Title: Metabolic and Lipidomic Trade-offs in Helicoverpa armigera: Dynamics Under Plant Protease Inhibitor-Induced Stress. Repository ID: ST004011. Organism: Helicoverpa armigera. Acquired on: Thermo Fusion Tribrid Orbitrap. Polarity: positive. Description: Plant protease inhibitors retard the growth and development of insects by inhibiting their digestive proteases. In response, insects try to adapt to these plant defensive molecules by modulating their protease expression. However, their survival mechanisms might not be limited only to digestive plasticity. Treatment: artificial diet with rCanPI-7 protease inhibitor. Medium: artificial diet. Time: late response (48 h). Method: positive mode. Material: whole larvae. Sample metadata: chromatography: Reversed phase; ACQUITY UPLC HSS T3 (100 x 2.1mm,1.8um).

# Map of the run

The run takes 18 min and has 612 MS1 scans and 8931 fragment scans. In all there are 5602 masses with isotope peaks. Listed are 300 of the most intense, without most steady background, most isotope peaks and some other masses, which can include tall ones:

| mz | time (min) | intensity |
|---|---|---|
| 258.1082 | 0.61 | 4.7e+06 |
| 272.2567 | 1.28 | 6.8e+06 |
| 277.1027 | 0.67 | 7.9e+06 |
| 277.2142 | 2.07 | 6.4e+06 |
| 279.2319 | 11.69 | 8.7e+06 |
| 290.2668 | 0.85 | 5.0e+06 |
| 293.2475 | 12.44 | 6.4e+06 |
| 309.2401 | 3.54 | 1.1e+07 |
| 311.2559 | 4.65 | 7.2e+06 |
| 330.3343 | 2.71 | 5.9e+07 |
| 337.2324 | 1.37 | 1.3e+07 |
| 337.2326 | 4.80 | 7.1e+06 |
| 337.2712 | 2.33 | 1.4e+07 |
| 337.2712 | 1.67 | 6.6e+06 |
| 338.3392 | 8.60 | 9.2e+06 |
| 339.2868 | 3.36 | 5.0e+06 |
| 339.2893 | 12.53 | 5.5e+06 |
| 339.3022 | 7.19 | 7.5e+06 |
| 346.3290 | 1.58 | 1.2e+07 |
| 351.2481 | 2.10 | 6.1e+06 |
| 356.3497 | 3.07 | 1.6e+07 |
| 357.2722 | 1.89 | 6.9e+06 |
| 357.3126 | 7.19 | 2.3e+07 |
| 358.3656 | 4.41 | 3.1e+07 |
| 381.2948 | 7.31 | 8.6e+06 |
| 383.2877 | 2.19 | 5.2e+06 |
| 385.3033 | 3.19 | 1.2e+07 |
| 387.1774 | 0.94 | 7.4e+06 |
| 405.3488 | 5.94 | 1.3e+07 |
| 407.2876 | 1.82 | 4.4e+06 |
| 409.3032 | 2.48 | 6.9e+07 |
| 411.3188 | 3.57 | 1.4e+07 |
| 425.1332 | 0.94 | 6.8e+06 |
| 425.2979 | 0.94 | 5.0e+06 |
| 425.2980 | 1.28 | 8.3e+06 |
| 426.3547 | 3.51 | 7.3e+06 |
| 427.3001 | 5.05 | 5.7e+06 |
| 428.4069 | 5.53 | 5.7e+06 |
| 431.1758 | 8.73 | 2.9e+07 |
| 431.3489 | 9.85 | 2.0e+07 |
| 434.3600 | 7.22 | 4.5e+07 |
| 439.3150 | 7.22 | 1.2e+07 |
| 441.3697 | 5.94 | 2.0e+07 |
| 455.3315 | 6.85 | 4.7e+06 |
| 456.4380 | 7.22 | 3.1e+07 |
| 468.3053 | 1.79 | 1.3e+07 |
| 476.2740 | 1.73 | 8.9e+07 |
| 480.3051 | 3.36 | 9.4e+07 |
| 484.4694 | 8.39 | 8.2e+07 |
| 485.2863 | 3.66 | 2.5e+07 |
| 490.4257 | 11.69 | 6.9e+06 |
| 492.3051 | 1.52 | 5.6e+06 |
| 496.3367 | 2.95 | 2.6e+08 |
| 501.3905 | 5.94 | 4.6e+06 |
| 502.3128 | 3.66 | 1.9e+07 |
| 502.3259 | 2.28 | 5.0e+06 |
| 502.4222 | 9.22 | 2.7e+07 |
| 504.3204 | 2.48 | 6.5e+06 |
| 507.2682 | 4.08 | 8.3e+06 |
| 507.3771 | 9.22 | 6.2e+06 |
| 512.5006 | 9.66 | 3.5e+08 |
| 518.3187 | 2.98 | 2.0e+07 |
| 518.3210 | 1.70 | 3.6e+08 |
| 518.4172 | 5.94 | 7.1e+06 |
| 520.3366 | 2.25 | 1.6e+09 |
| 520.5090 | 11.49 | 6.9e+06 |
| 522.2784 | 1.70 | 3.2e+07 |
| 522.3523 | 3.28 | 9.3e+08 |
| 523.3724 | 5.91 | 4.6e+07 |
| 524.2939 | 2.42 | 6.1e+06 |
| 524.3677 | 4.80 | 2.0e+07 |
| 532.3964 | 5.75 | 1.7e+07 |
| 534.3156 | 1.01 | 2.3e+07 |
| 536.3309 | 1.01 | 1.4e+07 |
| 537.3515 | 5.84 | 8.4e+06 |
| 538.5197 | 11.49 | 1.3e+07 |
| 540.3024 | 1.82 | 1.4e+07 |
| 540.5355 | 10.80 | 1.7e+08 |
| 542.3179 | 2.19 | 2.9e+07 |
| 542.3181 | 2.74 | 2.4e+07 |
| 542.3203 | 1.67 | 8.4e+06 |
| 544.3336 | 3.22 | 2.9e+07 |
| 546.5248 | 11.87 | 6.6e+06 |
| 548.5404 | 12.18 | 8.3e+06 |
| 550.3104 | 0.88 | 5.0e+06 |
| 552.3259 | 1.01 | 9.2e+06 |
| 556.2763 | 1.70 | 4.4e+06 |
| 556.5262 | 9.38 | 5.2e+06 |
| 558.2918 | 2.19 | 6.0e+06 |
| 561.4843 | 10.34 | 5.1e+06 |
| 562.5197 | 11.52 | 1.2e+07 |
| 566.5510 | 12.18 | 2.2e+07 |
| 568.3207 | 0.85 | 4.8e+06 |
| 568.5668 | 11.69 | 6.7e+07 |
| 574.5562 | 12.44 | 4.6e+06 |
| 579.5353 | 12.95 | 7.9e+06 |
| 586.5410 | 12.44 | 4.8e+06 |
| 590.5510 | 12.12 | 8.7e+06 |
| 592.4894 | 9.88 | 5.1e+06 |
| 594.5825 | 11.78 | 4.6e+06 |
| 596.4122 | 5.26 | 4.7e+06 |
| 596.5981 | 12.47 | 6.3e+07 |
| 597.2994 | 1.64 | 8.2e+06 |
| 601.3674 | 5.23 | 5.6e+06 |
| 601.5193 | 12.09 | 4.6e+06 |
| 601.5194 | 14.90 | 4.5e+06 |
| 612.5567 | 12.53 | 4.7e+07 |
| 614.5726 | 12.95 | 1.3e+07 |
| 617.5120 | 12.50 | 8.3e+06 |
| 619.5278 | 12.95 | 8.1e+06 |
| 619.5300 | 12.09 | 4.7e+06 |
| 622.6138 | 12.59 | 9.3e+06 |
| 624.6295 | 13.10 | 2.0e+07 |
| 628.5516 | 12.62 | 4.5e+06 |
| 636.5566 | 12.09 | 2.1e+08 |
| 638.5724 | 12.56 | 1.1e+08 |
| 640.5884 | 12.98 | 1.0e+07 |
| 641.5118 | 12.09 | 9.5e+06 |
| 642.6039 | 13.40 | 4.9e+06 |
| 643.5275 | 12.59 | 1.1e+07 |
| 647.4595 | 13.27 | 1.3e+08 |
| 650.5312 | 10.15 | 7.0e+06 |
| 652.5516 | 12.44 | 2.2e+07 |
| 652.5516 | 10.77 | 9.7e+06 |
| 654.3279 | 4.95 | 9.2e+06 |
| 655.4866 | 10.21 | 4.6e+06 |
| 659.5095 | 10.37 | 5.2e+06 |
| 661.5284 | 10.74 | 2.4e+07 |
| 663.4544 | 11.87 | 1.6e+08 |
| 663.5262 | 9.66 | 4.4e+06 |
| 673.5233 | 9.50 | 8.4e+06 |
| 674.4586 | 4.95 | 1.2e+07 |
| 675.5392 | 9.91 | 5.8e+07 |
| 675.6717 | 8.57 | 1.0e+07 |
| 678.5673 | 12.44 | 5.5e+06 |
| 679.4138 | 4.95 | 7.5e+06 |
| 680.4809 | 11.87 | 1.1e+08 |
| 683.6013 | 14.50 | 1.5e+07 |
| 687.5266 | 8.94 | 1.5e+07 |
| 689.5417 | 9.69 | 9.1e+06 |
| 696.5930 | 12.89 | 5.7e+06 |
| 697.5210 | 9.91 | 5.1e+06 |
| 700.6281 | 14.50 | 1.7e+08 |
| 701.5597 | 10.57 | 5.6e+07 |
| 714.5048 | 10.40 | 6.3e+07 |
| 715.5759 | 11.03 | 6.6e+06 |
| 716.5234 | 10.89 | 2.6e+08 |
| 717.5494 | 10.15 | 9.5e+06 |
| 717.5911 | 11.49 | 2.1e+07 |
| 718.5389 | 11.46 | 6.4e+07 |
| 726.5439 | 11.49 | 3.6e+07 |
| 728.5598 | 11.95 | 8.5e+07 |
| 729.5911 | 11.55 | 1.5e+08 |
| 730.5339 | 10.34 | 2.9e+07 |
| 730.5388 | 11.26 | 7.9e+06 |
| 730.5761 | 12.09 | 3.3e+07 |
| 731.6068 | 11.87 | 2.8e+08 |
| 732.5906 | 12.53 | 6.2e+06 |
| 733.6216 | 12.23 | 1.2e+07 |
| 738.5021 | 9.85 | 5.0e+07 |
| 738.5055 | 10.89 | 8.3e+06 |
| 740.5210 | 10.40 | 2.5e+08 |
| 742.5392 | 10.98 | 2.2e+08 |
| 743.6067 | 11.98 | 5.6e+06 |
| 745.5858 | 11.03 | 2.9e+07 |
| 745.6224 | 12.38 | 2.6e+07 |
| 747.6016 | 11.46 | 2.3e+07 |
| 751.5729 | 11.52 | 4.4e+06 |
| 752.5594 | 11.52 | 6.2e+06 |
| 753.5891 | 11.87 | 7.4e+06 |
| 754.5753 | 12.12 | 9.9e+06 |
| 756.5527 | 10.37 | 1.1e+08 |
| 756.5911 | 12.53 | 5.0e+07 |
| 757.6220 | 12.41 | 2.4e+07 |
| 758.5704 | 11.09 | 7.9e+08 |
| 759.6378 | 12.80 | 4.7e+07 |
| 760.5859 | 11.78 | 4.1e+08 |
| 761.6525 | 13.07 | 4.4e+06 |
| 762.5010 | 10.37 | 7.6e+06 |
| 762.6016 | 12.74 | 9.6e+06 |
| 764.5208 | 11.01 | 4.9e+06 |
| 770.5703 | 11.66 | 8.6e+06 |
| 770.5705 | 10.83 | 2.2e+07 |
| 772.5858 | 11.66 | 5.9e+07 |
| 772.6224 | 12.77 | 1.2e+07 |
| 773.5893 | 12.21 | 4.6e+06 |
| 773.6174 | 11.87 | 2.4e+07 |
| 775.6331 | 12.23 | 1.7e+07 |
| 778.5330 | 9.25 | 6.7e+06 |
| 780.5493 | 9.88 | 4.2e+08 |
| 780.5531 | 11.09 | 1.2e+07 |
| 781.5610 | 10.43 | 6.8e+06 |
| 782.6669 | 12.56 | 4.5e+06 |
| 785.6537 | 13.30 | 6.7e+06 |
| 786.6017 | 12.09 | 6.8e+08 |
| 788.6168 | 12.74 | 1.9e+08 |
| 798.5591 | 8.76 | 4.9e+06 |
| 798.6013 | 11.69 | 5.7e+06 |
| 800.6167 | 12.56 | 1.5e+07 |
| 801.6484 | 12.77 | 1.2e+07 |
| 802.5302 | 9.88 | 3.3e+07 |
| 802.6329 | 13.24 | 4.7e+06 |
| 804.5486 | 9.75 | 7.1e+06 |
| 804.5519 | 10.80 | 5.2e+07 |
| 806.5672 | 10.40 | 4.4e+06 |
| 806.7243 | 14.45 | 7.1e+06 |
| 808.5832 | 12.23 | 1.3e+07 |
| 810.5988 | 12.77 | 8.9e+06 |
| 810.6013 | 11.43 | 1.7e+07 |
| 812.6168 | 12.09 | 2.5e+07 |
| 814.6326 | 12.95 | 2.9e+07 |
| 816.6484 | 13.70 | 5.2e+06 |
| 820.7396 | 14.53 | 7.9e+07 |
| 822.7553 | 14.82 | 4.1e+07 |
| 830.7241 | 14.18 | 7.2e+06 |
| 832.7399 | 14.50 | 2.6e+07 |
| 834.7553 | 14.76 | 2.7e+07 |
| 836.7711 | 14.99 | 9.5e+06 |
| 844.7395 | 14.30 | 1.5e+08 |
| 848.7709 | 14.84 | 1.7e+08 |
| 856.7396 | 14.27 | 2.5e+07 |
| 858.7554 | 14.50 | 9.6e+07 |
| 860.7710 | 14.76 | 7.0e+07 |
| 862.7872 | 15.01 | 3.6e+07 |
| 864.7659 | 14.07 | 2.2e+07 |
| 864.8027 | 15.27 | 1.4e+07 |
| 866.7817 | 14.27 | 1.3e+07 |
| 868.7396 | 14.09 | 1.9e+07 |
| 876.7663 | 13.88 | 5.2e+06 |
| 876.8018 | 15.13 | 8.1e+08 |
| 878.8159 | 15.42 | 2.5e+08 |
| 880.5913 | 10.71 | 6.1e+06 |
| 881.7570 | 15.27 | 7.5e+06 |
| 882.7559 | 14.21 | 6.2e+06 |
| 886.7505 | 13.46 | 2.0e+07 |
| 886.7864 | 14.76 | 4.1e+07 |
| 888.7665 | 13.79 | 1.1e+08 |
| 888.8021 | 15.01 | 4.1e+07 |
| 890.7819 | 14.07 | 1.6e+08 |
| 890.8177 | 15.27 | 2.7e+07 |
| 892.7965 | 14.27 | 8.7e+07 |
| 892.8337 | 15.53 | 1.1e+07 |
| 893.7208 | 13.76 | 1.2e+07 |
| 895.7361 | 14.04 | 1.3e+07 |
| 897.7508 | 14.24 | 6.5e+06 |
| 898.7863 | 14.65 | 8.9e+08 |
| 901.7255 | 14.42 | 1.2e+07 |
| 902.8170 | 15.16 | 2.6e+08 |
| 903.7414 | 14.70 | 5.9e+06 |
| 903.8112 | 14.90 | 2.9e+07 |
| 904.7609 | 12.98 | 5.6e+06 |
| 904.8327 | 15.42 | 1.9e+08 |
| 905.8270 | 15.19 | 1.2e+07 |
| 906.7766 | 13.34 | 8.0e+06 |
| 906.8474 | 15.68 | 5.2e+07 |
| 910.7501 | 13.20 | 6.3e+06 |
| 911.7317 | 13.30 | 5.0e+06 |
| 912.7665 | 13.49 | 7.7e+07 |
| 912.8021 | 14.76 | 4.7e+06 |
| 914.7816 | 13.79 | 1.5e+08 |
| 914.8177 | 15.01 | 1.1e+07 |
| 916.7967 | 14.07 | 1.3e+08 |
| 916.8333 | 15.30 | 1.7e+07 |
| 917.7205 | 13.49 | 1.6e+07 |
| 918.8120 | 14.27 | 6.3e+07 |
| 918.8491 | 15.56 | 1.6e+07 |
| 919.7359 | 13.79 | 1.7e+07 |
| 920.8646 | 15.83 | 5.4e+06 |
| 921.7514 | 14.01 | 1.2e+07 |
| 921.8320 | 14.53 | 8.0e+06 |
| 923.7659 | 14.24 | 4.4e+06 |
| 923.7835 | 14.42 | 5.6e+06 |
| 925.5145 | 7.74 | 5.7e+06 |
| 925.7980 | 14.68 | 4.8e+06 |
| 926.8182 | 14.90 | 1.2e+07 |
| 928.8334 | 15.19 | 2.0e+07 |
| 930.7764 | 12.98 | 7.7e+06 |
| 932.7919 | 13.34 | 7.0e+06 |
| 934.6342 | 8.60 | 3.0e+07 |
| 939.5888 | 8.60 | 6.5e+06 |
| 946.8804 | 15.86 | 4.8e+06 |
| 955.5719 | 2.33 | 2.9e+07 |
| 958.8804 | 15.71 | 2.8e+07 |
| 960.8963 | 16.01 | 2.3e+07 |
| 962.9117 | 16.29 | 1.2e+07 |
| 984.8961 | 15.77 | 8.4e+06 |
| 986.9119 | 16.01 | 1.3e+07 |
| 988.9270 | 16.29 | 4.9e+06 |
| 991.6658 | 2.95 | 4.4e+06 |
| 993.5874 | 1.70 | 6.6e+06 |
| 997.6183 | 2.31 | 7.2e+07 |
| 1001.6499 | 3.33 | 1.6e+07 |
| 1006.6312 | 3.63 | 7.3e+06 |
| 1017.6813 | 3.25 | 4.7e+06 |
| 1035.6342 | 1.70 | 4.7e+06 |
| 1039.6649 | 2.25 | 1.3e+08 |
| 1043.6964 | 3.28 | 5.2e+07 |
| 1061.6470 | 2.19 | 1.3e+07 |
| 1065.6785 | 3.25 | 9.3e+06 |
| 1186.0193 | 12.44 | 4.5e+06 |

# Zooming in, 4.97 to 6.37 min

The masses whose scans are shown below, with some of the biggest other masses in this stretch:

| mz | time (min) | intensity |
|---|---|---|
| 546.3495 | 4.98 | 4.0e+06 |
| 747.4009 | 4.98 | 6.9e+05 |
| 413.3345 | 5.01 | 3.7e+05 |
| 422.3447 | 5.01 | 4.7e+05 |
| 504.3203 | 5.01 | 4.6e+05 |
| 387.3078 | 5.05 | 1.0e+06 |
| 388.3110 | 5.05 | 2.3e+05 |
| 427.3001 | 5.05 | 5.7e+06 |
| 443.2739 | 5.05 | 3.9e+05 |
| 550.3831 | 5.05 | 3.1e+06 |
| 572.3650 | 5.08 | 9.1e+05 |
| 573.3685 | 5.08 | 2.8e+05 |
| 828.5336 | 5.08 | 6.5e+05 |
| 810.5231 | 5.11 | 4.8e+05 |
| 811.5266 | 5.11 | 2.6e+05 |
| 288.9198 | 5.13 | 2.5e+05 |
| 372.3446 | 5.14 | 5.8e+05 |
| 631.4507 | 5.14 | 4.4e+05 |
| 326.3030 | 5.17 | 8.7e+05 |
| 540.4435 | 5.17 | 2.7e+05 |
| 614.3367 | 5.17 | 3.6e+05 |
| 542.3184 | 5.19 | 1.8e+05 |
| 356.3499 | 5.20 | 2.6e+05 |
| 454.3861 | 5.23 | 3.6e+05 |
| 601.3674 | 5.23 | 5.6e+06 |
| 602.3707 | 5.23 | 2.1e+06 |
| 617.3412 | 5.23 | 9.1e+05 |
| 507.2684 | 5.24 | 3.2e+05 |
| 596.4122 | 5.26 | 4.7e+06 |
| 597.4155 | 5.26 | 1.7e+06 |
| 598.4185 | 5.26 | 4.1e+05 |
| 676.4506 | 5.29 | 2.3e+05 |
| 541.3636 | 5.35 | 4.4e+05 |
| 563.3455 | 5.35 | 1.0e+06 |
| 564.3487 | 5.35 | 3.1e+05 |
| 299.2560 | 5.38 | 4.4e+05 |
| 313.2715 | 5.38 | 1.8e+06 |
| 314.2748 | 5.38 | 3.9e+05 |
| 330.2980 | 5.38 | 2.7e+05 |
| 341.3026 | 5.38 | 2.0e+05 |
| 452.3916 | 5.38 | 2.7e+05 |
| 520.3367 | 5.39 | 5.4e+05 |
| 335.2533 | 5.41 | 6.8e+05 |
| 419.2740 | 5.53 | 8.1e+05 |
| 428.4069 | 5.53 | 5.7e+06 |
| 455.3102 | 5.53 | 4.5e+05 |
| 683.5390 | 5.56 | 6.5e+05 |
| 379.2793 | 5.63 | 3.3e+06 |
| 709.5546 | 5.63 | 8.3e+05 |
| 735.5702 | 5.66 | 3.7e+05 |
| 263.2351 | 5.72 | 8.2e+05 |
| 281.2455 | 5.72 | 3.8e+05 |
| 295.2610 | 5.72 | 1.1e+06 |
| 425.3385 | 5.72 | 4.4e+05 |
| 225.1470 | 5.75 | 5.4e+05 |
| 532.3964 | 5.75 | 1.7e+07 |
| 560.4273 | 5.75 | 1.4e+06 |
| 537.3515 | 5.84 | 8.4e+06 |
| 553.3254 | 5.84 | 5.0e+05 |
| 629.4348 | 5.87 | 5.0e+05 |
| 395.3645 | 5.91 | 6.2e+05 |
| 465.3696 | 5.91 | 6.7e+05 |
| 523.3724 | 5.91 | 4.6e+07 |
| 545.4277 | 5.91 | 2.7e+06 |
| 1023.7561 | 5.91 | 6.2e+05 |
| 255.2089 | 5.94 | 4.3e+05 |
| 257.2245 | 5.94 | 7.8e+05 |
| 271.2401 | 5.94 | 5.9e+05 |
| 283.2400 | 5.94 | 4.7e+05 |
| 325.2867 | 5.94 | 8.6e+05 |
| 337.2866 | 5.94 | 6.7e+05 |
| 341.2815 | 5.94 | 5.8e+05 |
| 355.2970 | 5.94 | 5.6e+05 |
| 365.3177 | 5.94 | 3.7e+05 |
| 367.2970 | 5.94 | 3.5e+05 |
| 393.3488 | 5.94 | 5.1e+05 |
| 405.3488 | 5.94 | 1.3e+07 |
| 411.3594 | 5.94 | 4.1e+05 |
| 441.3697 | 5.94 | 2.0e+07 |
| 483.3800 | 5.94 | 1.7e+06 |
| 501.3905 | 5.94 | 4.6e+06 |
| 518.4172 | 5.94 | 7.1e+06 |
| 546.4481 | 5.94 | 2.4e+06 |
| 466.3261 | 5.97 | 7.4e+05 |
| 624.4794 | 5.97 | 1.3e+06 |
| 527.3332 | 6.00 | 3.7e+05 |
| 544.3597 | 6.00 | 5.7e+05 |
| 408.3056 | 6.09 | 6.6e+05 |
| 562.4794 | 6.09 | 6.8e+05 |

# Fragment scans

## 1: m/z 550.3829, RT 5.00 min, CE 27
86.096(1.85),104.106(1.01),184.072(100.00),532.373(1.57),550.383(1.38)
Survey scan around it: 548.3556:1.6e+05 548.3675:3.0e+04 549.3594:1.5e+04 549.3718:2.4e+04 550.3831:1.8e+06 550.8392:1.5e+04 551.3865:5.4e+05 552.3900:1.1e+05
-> [M+H]+ of LPC 20:1, C28H56NO7P. Confidence 0.98.
Assigned peaks:
  550.383 C28H57NO7P+ precursor
  184.072 C5H15NO4P+

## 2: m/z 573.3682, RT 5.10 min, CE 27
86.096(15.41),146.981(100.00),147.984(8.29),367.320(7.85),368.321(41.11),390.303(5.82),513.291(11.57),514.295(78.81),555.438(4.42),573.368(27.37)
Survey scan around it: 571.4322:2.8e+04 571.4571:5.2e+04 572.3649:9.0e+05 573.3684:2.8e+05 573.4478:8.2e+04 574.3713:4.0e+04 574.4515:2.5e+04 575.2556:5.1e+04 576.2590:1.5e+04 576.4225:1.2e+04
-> Likely the lipid LPC 20:1 (C28H56NO7P, [M+Na]+). What was isolated is the M+1 isotope of that ion. Confidence 0.82.

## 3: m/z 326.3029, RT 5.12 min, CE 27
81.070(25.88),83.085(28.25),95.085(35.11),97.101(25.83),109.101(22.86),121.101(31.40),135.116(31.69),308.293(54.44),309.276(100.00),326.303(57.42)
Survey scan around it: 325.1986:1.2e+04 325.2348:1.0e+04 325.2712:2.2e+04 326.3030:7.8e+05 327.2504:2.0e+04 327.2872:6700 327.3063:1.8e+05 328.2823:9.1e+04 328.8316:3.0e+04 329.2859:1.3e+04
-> A weak lead: NAE 18:1, C20H39NO2, [M+H]+. Confidence 0.53.
Assigned peaks:
  326.303 C20H40NO2+ precursor
  309.276 C20H37O2+ loss of NH3
  308.293 C20H38NO+ loss of H2O
  135.116 C10H15+
  121.101 C9H13+
  109.101 C8H13+
  97.101 C7H13+
  95.085 C7H11+
  83.085 C6H11+
  81.070 C6H9+

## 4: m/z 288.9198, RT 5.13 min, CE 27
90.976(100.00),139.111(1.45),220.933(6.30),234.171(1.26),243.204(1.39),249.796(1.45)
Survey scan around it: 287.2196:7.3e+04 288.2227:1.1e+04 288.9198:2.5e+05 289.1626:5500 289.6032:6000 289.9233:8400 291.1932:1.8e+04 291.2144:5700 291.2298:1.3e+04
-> Likely inorganic or metal-containing ion. Confidence 0.65.

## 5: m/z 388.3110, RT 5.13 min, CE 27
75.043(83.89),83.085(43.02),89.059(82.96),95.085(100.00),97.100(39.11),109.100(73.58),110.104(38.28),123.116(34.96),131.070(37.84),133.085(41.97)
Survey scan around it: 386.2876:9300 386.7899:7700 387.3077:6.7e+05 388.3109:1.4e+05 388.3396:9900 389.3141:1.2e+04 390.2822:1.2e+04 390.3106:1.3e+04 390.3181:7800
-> Composition C22H43O5+; not identified further. What was isolated is the M+1 isotope of that ion. Confidence 0.91.

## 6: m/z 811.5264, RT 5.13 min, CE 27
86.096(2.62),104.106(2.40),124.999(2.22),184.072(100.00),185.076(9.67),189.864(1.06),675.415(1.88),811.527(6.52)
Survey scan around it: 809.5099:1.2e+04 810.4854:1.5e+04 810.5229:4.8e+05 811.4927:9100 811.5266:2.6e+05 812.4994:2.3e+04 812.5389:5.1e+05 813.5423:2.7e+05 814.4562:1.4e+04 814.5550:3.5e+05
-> Tentatively CCCCCC(=O)C=CC=CCCCCCCCC(=O)OCC(COP(=O)(O)OCC[N+](C)(C)C)OC(=O)CCCCCCCCc1oc(CCC)c(C)c1C or a related isomer (C44H76NO10P, [M+H]+). Confidence 0.50. Likely class: Glycerophospholipids. What was isolated is the M+1 isotope of that ion.

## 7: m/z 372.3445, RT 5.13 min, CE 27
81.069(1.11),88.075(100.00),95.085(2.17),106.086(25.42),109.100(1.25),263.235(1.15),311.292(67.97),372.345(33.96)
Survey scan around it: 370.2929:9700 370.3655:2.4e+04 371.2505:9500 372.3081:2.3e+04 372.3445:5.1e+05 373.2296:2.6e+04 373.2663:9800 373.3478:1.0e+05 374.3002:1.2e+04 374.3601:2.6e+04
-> C22H46NO3+; most likely C22H45NO3 as [M+H]+. No structure assigned. Confidence 1.00. Likely class: Fatty Acyls.
Ranked candidates for C22H45NO3 [M+H]+:
  2-(2-hydroxyethylamino)ethyl octadecanoate, CCCCCCCCCCCCCCCCCC(=O)OCCNCCO 19%
  N,N-bis(2-hydroxyethyl)octadecanamide, CCCCCCCCCCCCCCCCCC(=O)N(CCO)CCO 16%
  not listed 65%
Assigned peaks:
  372.345 C22H46NO3+ precursor
  311.292 C20H39O2+ loss of C2H7NO
  106.086 C4H12NO2+
  88.075 C4H10NO+

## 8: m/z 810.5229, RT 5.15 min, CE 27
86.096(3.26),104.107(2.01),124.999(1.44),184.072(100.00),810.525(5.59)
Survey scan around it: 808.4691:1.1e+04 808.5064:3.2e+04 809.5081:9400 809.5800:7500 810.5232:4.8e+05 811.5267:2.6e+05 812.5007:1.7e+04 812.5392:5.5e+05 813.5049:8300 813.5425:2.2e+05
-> C44H77NO10P+; most likely C44H76NO10P as [M+H]+. No structure assigned. Confidence 0.89.
Ranked candidates:
  CCCCCCCCCCCCCCCC(=O)OCC(COP(=O)([O-])OCC[N+](C)(C)C)OC(=O)CCCC=CCC1C=CC(=O)C1=CC1OC1CCCCC as [M+H]+ 4%
  CCCCCC=CC=CC(=O)CCCCCCCC(=O)OC(COC(=O)CCCCCCCCc1oc(CCC)c(C)c1C)COP(=O)(O)OCC[N+](C)(C)C as [M+H]+ 3%
  CCC=CCC(O)C=CC=CCCCCCCCC(=O)OC(COC(=O)CCCCCCCCc1oc(CCC)c(C)c1C)COP(=O)(O)OCC[N+](C)(C)C as [M+H]+ 3%
  CCC=CCC(O)C=CC=CCCCCCCCC(=O)OCC(COP(=O)(O)OCC[N+](C)(C)C)OC(=O)CCCCCCCCc1oc(CCC)c(C)c1C as [M+H]+ 3%
  not listed 87%
Assigned peaks:
  810.525 C44H77NO10P+ precursor
  184.072 C5H15NO4P+

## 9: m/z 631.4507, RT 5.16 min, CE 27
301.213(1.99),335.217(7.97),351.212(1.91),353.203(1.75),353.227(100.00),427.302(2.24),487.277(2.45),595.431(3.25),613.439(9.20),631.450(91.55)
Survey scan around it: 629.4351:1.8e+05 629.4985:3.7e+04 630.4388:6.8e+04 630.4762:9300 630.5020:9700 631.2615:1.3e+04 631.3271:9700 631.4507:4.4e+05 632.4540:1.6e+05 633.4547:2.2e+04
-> C36H64NaO7+; most likely C36H64O7 as [M+Na]+. No structure assigned. Confidence 0.76.
Assigned peaks:
  631.450 C36H64NaO7+ precursor
  613.439 C36H62NaO6+ loss of H2O

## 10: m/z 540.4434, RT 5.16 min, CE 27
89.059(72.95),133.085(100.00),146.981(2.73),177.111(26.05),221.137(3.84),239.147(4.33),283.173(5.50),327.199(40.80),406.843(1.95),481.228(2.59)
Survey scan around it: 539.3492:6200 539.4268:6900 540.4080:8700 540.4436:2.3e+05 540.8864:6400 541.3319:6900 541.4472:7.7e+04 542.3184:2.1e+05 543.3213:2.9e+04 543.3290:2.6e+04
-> Tentatively CCCCCCCCCCCCCCOCCOCCOCCOCCOCCOCCOCCO or a related isomer (C28H58O8, [M+NH4]+). Confidence 0.60.
Assigned peaks:
  327.199 C14H31O8+
  283.173 C12H27O7+
  239.147 C10H23O6+

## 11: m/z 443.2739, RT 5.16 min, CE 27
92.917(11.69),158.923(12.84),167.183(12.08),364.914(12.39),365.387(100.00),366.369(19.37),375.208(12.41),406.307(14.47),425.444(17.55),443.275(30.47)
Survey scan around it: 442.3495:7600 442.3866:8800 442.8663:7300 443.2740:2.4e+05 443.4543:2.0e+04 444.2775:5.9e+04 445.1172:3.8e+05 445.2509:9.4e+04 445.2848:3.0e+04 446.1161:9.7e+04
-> Composition C22H44KO6+; not identified further. This ion alone may not settle the call. Much of the strong signal is not assigned to this ion.

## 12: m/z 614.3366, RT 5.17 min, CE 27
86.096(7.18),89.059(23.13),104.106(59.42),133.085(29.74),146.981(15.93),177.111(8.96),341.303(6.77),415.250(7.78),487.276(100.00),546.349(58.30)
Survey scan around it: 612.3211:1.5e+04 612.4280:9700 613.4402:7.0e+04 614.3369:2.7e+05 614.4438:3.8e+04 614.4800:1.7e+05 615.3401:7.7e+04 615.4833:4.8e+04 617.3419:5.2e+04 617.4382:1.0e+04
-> By mass alone: 104.106 C5H14NO+, 89.059 C4H9O2+, 86.096 C5H12N+. Formula candidates: C27H52NO14+ 0.33.

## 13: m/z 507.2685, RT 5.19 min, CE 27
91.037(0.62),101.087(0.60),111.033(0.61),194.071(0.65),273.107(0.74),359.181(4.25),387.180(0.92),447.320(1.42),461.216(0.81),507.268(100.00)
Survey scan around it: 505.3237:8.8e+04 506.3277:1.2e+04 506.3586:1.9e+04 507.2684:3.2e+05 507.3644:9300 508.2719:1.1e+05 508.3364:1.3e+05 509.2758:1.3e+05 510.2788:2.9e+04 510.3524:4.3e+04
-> [M+Na]+ of C29H40O6; best candidate, uncertain: CCCc1ccc(C2OC(C(O)CO)C3OC(c4ccc(CCC)cc4)OC(CCC)C3O2)cc1. This scan alone may not settle the call. Confidence 0.51.
Ranked candidates for C29H40O6 [M+Na]+:
  CCCc1ccc(C2OC(C(O)CO)C3OC(c4ccc(CCC)cc4)OC(CCC)C3O2)cc1 51%
  not listed 49%
Assigned peaks:
  507.268 C29H40NaO6+ precursor
  387.180 C22H27O6+
  273.107 C14H18NaO4+
  91.037 C3H7O3+

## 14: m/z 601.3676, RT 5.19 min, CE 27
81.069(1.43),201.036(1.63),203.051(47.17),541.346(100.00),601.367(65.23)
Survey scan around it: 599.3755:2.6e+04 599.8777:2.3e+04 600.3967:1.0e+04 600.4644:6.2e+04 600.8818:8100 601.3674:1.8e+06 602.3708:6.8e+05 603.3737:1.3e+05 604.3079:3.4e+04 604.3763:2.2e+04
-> C33H54NaO8+; most likely C33H54O8 as [M+Na]+. No structure assigned. Confidence 0.80.
Assigned peaks:
  601.367 C33H54NaO8+ precursor
  541.346 C31H50NaO6+ loss of C2H4O2
  203.051 C6H12NaO6+

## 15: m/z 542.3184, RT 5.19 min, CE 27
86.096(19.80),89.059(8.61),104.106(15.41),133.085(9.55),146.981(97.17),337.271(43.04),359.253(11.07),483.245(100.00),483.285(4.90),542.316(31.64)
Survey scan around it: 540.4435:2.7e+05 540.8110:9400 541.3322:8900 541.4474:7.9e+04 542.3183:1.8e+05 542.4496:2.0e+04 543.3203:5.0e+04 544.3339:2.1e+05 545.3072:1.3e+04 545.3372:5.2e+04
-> C26H50NNaO7P+; most likely C26H50NO7P as [M+Na]+. No structure assigned. Confidence 0.95. Likely class: Glycerophospholipids.
Assigned peaks:
  542.316 C26H50NNaO7P+ precursor
  483.245 C23H41NaO7P+ loss of C3H9N
  146.981 C2H5NaO4P+
  104.106 C5H14NO+
  86.096 C5H12N+

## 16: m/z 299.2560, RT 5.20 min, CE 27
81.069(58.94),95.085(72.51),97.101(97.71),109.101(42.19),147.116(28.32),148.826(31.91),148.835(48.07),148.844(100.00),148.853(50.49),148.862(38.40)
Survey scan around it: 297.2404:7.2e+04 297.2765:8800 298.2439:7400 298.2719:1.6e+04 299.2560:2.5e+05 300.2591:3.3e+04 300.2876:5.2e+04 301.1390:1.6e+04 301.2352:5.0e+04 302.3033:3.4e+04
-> Composition C18H35O3+; not identified further. This scan alone may not settle the call. Much of the strong signal is not assigned to this ion.

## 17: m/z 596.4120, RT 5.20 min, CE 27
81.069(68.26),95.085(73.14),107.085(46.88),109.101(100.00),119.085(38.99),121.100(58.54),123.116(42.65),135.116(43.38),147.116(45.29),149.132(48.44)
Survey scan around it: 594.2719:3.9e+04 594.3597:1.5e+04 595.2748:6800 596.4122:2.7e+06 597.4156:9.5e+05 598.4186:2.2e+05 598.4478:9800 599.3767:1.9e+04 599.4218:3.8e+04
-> Comes out with scan 14, and the two masses fit one molecule, C33H54O8, as [M+Na]+ there and [M+NH4]+ here. The ion is then C33H58NO8+.
Assigned peaks:
  149.132 C11H17+
  147.116 C11H15+
  135.116 C10H15+
  123.116 C9H15+
  121.100 C9H13+
  119.085 C9H11+
  109.101 C8H13+
  107.085 C8H11+
  95.085 C7H11+
  81.069 C6H9+

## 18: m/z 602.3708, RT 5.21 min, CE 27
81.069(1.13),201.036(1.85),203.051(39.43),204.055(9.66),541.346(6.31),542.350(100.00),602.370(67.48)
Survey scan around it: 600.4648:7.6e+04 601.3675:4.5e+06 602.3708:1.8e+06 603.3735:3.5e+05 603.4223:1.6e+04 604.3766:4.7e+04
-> C33H54NaO8+; most likely C33H54O8 as [M+Na]+. No structure assigned. What was isolated is the M+1 isotope of that ion. Confidence 0.73.

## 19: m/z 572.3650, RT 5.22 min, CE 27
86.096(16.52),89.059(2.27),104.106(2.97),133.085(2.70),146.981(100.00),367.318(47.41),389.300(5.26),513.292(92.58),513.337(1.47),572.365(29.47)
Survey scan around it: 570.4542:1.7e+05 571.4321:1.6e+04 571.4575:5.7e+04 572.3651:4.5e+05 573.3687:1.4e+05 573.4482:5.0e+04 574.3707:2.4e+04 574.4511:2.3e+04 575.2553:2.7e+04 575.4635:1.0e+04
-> This mass peaks at the same time as that of scan 1, and together they fit one molecule, C28H56NO7P, as [M+H]+ there and [M+Na]+ here. That would make the ion C28H56NNaO7P+.
Assigned peaks:
  572.365 C28H56NNaO7P+ precursor
  513.292 C25H47NaO7P+ loss of C3H9N
  146.981 C2H5NaO4P+
  86.096 C5H12N+

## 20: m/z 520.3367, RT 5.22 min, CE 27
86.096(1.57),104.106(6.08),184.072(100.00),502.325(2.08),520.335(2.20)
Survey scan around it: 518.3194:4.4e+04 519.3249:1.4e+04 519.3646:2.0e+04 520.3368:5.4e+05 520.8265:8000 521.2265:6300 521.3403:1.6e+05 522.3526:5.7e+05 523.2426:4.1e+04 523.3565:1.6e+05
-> A weak lead: LPC 18:2, C26H50NO7P, [M+H]+. Confidence 0.66.
Assigned peaks:
  520.335 C26H51NO7P+ precursor
  184.072 C5H15NO4P+
  104.106 C5H14NO+

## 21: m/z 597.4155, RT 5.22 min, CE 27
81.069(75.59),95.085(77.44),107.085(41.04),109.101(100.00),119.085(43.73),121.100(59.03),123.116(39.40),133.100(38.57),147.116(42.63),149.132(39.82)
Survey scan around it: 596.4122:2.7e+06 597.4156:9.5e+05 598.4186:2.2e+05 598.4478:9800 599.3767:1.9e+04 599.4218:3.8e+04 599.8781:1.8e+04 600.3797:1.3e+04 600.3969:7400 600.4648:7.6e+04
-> By mass alone: 109.101 C8H13+, 107.085 C8H11+, 95.085 C7H11+, 81.069 C6H9+. Formula candidates: C37H57O6+ 0.29.

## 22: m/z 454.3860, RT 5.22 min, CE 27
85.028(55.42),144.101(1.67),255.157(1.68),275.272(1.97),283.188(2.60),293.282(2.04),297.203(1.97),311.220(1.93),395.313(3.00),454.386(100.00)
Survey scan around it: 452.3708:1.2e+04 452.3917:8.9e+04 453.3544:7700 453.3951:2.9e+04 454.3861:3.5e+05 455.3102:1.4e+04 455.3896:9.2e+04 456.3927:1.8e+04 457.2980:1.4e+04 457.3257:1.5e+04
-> Composition C27H52NO4+; not identified further. Confidence 1.00.
Assigned peaks:
  454.386 C27H52NO4+ precursor
  395.313 C24H43O4+ loss of C3H9N
  283.188 C16H27O4+
  85.028 C4H5O2+

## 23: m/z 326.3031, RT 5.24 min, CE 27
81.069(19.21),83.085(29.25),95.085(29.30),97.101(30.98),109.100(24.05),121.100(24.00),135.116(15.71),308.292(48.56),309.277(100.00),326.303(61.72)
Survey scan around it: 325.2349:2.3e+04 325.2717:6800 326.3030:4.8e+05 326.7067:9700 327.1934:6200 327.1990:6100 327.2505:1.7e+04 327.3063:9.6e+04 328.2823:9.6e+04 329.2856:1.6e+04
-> A weak lead: NAE 18:1, C20H39NO2, [M+H]+. Confidence 0.52.
Assigned peaks:
  326.303 C20H40NO2+ precursor
  309.277 C20H37O2+ loss of NH3
  308.292 C20H38NO+ loss of H2O
  135.116 C10H15+
  121.100 C9H13+
  109.100 C8H13+
  97.101 C7H13+
  95.085 C7H11+
  83.085 C6H11+
  81.069 C6H9+

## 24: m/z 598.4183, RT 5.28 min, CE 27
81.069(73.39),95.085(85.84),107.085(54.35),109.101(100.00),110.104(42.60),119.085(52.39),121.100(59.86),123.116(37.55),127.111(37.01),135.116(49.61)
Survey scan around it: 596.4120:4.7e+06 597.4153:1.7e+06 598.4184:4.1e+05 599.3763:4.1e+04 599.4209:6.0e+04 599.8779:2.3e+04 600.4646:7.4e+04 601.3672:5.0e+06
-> By mass alone: 109.101 C8H13+, 95.085 C7H11+.

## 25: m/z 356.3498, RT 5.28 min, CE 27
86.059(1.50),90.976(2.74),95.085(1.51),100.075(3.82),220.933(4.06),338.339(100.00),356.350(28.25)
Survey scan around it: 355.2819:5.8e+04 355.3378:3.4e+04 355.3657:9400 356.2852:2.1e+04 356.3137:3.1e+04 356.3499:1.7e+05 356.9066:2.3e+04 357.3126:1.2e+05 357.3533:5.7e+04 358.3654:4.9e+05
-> C22H46NO2+; most likely C22H45NO2 as [M+H]+. No structure assigned. Confidence 0.98.
Assigned peaks:
  356.350 C22H46NO2+ precursor
  338.339 C22H44NO+ loss of H2O

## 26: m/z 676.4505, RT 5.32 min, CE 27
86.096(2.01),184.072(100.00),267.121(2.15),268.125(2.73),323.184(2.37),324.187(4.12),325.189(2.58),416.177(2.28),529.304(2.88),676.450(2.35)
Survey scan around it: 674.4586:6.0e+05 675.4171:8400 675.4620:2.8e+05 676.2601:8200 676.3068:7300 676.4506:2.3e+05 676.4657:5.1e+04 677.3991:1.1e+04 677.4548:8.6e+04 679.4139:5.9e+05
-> Composition C35H67NO9P+; not identified further. Confidence 0.96.
Assigned peaks:
  676.450 C35H67NO9P+ precursor
  184.072 C5H15NO4P+

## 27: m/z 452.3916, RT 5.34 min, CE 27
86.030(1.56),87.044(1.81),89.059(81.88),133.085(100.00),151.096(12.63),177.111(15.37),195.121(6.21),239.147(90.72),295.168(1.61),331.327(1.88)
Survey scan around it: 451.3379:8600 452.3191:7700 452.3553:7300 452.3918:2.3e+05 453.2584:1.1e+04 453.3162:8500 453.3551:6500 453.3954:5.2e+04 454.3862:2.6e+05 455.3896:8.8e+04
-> C24H54NO6+; most likely C24H50O6 as [M+NH4]+. No structure assigned. Confidence 0.97.
Assigned peaks:
  239.147 C10H23O6+
  195.121 C8H19O5+
  151.096 C6H15O4+

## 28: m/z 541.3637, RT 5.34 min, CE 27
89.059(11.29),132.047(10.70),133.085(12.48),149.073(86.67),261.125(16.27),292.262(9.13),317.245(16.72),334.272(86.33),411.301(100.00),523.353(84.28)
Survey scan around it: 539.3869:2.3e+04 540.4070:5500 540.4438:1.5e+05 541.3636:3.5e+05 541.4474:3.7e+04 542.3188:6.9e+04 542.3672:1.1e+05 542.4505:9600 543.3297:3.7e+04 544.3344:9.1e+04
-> C29H53N2O5S+; most likely C29H52N2O5S as [M+H]+. No structure assigned. Confidence 0.95. Likely class: Fatty Acyls.
Ranked candidates for C29H52N2O5S [M+H]+:
  CCCCCC=CCC=CCCCCCCCC(=O)SCCNC(=O)CCNC(=O)C(O)C(C)(C)CO (in silico) 20%
  not listed 80%
Assigned peaks:
  523.353 C29H51N2O4S+ loss of H2O
  334.272 C21H36NO2+
  317.245 C21H33O2+
  292.262 C19H34NO+
  149.073 C5H13N2OS+
  132.047 C5H10NOS+

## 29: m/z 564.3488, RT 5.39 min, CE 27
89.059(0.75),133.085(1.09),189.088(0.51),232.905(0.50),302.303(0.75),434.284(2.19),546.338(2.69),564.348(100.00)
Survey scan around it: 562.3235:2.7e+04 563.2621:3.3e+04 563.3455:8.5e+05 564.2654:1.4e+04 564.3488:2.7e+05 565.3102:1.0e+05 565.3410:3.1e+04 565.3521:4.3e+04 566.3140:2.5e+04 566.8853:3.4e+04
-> Precursor loses H2O to 546.338. By mass alone: 89.059 C4H9O2+.

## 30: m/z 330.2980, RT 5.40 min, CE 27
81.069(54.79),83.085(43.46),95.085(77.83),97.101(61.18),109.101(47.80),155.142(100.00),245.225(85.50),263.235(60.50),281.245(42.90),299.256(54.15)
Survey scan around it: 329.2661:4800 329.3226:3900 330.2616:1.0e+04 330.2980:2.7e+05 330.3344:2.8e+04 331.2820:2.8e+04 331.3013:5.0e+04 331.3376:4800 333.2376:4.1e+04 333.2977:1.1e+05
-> C19H40NO3+; most likely C19H36O3 as [M+NH4]+. No structure assigned. Confidence 0.73.
Assigned peaks:
  299.256 C18H35O3+ loss of CH5N
  281.245 C18H33O2+
  263.235 C18H31O+
  245.225 C18H29+
  155.142 C10H19O+
  109.101 C8H13+
  97.101 C7H13+
  95.085 C7H11+
  83.085 C6H11+
  81.069 C6H9+

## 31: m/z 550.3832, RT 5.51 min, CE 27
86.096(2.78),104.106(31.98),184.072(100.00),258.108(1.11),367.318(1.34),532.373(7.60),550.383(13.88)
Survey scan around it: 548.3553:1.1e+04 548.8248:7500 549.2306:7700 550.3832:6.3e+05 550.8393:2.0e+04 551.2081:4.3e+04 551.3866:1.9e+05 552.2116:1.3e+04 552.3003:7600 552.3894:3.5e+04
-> [M+H]+ of LPC 20:1, C28H56NO7P. Confidence 0.94.
Assigned peaks:
  550.383 C28H57NO7P+ precursor
  532.373 C28H55NO6P+ loss of H2O
  184.072 C5H15NO4P+
  104.106 C5H14NO+

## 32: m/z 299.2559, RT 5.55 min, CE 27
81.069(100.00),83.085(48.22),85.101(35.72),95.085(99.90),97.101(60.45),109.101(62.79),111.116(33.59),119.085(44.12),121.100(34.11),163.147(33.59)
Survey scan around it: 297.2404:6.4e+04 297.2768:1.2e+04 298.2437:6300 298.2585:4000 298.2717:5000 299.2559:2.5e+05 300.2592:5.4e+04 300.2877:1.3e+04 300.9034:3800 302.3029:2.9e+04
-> Elutes with scan 30, whose fragments include this mass, so it may be a piece formed before the scan. Without that clue: Composition C18H35O3+; not identified further. Confidence 1.00.
Assigned peaks:
  163.147 C12H19+
  121.100 C9H13+
  119.085 C9H11+
  111.116 C8H15+
  109.101 C8H13+
  97.101 C7H13+
  95.085 C7H11+
  85.101 C6H13+
  83.085 C6H11+
  81.069 C6H9+

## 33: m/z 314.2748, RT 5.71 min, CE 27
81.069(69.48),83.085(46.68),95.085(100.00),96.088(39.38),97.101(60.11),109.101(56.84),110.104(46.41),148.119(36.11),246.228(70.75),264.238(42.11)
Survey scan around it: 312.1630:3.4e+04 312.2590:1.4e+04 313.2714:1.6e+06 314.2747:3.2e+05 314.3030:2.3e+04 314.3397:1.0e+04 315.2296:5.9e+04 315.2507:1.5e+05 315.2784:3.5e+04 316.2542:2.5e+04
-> Composition C19H37O3+; not identified further. What was isolated is the M+1 isotope of that ion. Confidence 0.97.

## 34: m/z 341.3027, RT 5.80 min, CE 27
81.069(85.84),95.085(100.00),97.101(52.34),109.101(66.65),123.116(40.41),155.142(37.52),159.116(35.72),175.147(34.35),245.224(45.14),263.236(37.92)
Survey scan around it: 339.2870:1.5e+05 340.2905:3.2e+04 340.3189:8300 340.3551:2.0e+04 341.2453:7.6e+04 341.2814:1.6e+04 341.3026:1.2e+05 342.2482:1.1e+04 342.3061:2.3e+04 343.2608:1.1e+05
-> Likely the lipid MG 18:0 (C21H42O4, [M+H-H2O]+). Confidence 0.81.
Assigned peaks:
  263.236 C18H31O+
  245.224 C18H29+
  175.147 C13H19+
  159.116 C12H15+
  155.142 C10H19O+
  123.116 C9H15+
  109.101 C8H13+
  97.101 C7H13+
  95.085 C7H11+
  81.069 C6H9+

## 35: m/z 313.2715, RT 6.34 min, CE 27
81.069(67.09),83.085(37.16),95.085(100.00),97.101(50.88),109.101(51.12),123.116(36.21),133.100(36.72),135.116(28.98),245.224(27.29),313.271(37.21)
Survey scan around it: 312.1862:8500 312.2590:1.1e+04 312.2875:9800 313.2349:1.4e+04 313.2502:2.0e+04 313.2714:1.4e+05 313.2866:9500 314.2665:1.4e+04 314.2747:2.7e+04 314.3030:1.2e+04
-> This mass peaks at the same time as that of scan 30, and the two masses fit one molecule, C19H36O3, as [M+NH4]+ there and [M+H]+ here. The ion is then C19H37O3+.
Ranked candidates for C19H36O3 [M+H]+:
  CCCCCCCCC1OC1CCCCCCCC(=O)OC 14%
  not listed 86%
Assigned peaks:
  313.271 C19H37O3+ precursor
  245.224 C18H29+
  135.116 C10H15+
  133.100 C10H13+
  123.116 C9H15+
  109.101 C8H13+
  97.101 C7H13+
  95.085 C7H11+
  83.085 C6H11+
  81.069 C6H9+

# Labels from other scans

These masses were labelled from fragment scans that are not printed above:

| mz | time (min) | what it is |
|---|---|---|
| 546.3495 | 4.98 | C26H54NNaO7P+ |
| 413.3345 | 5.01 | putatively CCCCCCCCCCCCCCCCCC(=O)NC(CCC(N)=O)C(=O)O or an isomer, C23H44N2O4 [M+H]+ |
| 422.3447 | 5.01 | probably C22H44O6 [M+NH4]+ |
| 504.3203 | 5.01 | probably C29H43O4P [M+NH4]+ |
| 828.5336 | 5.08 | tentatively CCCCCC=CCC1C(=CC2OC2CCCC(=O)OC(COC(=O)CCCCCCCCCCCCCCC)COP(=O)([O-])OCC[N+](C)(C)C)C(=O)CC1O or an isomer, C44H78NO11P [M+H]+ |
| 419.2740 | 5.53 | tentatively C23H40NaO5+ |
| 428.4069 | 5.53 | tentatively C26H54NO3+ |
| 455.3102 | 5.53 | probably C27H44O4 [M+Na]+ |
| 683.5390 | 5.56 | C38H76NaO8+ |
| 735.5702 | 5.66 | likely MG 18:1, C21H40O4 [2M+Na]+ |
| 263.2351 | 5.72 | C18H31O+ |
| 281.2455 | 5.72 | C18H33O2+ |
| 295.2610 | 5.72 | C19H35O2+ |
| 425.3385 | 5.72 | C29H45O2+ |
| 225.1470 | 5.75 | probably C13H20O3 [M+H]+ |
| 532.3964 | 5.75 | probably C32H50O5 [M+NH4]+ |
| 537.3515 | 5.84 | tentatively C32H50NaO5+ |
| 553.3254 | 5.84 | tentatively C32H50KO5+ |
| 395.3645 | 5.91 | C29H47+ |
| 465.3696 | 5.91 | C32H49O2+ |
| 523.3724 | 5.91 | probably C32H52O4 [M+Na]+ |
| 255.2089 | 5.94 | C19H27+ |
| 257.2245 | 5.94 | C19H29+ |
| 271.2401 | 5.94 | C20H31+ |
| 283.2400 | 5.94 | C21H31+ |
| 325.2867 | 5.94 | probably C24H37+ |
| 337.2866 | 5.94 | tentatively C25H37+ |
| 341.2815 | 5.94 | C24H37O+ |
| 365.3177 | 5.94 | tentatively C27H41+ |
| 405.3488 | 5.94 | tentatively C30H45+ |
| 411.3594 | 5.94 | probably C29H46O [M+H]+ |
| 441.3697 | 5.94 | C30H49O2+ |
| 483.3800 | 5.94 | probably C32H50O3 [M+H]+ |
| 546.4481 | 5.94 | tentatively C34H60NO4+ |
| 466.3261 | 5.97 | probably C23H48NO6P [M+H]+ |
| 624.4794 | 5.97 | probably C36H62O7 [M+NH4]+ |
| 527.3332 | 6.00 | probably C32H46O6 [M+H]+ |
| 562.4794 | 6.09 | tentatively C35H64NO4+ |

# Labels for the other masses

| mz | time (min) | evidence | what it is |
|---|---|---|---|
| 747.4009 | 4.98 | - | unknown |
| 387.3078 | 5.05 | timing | probably [M+H-H2O]+ of the molecule that gives 422.3447 (C22H44O6) |
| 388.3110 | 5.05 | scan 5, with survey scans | probably an isotope peak of 387.3078 |
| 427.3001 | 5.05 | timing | probably [M+Na]+ of the molecule that gives 422.3447 (C22H44O6) |
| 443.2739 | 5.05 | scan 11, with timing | probably [M+K]+ of the molecule that gives 422.3447 (C22H44O6) |
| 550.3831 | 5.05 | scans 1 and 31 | LPC 20:1, C28H56NO7P [M+H]+ |
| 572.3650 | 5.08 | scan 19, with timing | probably [M+Na]+ of the molecule that gives 550.3831 (LPC 20:1) |
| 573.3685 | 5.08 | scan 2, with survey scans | probably an isotope peak of 572.3650 |
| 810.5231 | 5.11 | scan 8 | probably C44H76NO10P [M+H]+ |
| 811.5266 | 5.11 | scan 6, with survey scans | probably an isotope peak of 810.5231 |
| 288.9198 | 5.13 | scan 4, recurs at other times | probably an inorganic or metal-containing ion (perhaps background, or a peak's tail) |
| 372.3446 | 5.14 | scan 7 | probably C22H45NO3 [M+H]+ |
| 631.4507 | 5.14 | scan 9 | probably C36H64O7 [M+Na]+ |
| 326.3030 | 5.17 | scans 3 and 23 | tentatively NAE 18:1, C20H39NO2 [M+H]+ |
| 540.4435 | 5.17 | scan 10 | tentatively CCCCCCCCCCCCCCOCCOCCOCCOCCOCCOCCOCCO or an isomer, C28H58O8 [M+NH4]+, usually a lab contaminant |
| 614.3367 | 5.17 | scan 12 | unknown |
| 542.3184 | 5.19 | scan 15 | probably C26H50NO7P [M+Na]+ |
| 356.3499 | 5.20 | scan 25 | probably C22H45NO2 [M+H]+ |
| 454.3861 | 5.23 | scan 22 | C27H52NO4+ |
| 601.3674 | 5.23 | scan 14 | probably C33H54O8 [M+Na]+ |
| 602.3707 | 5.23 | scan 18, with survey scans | probably an isotope peak of 601.3674 |
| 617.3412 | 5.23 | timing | probably [M+K]+ of the molecule that gives 601.3674 (C33H54O8) |
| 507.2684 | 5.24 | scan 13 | tentatively CCCc1ccc(C2OC(C(O)CO)C3OC(c4ccc(CCC)cc4)OC(CCC)C3O2)cc1, C29H40O6 [M+Na]+ |
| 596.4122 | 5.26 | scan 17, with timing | probably [M+NH4]+ of the molecule that gives 601.3674 (C33H54O8) |
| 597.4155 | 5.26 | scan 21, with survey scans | probably an isotope peak of 596.4122 |
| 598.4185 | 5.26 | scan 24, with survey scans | probably an isotope peak of 596.4122 |
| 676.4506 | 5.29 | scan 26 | C35H67NO9P+ |
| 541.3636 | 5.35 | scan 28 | probably C29H52N2O5S [M+H]+ |
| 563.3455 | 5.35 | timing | probably [M+Na]+ of the molecule that gives 541.3636 (C29H52N2O5S) |
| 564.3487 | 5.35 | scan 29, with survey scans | probably an isotope peak of 563.3455 |
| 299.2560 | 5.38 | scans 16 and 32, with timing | C18H35O3+, probably an in-source fragment of the molecule that gives 330.2980 (C19H36O3) |
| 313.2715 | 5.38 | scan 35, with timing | probably [M+H]+ of the molecule that gives 330.2980 (C19H36O3) |
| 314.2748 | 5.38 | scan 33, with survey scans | probably an isotope peak of 313.2715 |
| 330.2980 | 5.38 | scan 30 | probably C19H36O3 [M+NH4]+ |
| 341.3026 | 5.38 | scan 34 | likely MG 18:0, C21H42O4 [M+H-H2O]+ |
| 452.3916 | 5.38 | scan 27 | probably C24H50O6 [M+NH4]+ |
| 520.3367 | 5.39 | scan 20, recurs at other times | tentatively LPC 18:2, C26H50NO7P [M+H]+ (perhaps background, or a peak's tail) |
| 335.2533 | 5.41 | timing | probably [M+Na]+ of the molecule that gives 330.2980 (C19H36O3) |
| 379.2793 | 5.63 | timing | probably [M+Na]+ of the molecule that gives 735.5702 (likely MG 18:1) |
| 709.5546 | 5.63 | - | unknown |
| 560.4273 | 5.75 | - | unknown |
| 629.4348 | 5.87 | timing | probably [M+Na]+ of the molecule that gives 624.4794 (C36H62O7) |
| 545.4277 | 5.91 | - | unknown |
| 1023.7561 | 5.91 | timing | probably [2M+Na]+ of the molecule that gives 523.3724 (C32H52O4) |
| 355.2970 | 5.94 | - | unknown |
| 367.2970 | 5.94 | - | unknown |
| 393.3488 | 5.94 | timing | probably [M+H-H2O]+ of the molecule that gives 411.3594 (C29H46O) |
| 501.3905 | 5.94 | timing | probably [M+H]+ of the molecule that gives 523.3724 (C32H52O4) |
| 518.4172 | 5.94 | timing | probably [M+NH4]+ of the molecule that gives 523.3724 (C32H52O4) |
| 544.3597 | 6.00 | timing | probably [M+NH4]+ of the molecule that gives 527.3332 (C32H46O6) |
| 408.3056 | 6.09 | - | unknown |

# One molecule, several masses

- At 5.01 min, 4 masses probably come from one molecule, C22H44O6: 422.3447 [M+NH4]+, 427.3001 [M+Na]+, 443.2739 [M+K]+ and 387.3078 [M+H-H2O]+.
- At 5.05 min, 2 masses probably come from one molecule, LPC 20:1 (C28H56NO7P): 550.3831 [M+H]+ and 572.3650 [M+Na]+.
- At 5.23 min, 3 masses probably come from one molecule, C33H54O8: 601.3674 [M+Na]+, 596.4122 [M+NH4]+ and 617.3412 [M+K]+.
- At 5.35 min, 2 masses probably come from one molecule, C29H52N2O5S: 541.3636 [M+H]+ and 563.3455 [M+Na]+.
- At 5.38 min, 4 masses probably come from one molecule, C19H36O3: 330.2980 [M+NH4]+, 313.2715 [M+H]+, 335.2533 [M+Na]+ and 299.2560 fragment.
- At 5.66 min, 2 masses probably come from one molecule, likely MG 18:1 (C21H40O4): 735.5702 [2M+Na]+ and 379.2793 [M+Na]+.
- At 5.91 min, 4 masses probably come from one molecule, C32H52O4: 523.3724 [M+Na]+, 501.3905 [M+H]+, 518.4172 [M+NH4]+ and 1023.7561 [2M+Na]+.
- At 5.94 min, 2 masses probably come from one molecule, C29H46O: 411.3594 [M+H]+ and 393.3488 [M+H-H2O]+.
- At 5.97 min, 2 masses probably come from one molecule, C36H62O7: 624.4794 [M+NH4]+ and 629.4348 [M+Na]+.
- At 6.00 min, 2 masses probably come from one molecule, C32H46O6: 527.3332 [M+H]+ and 544.3597 [M+NH4]+.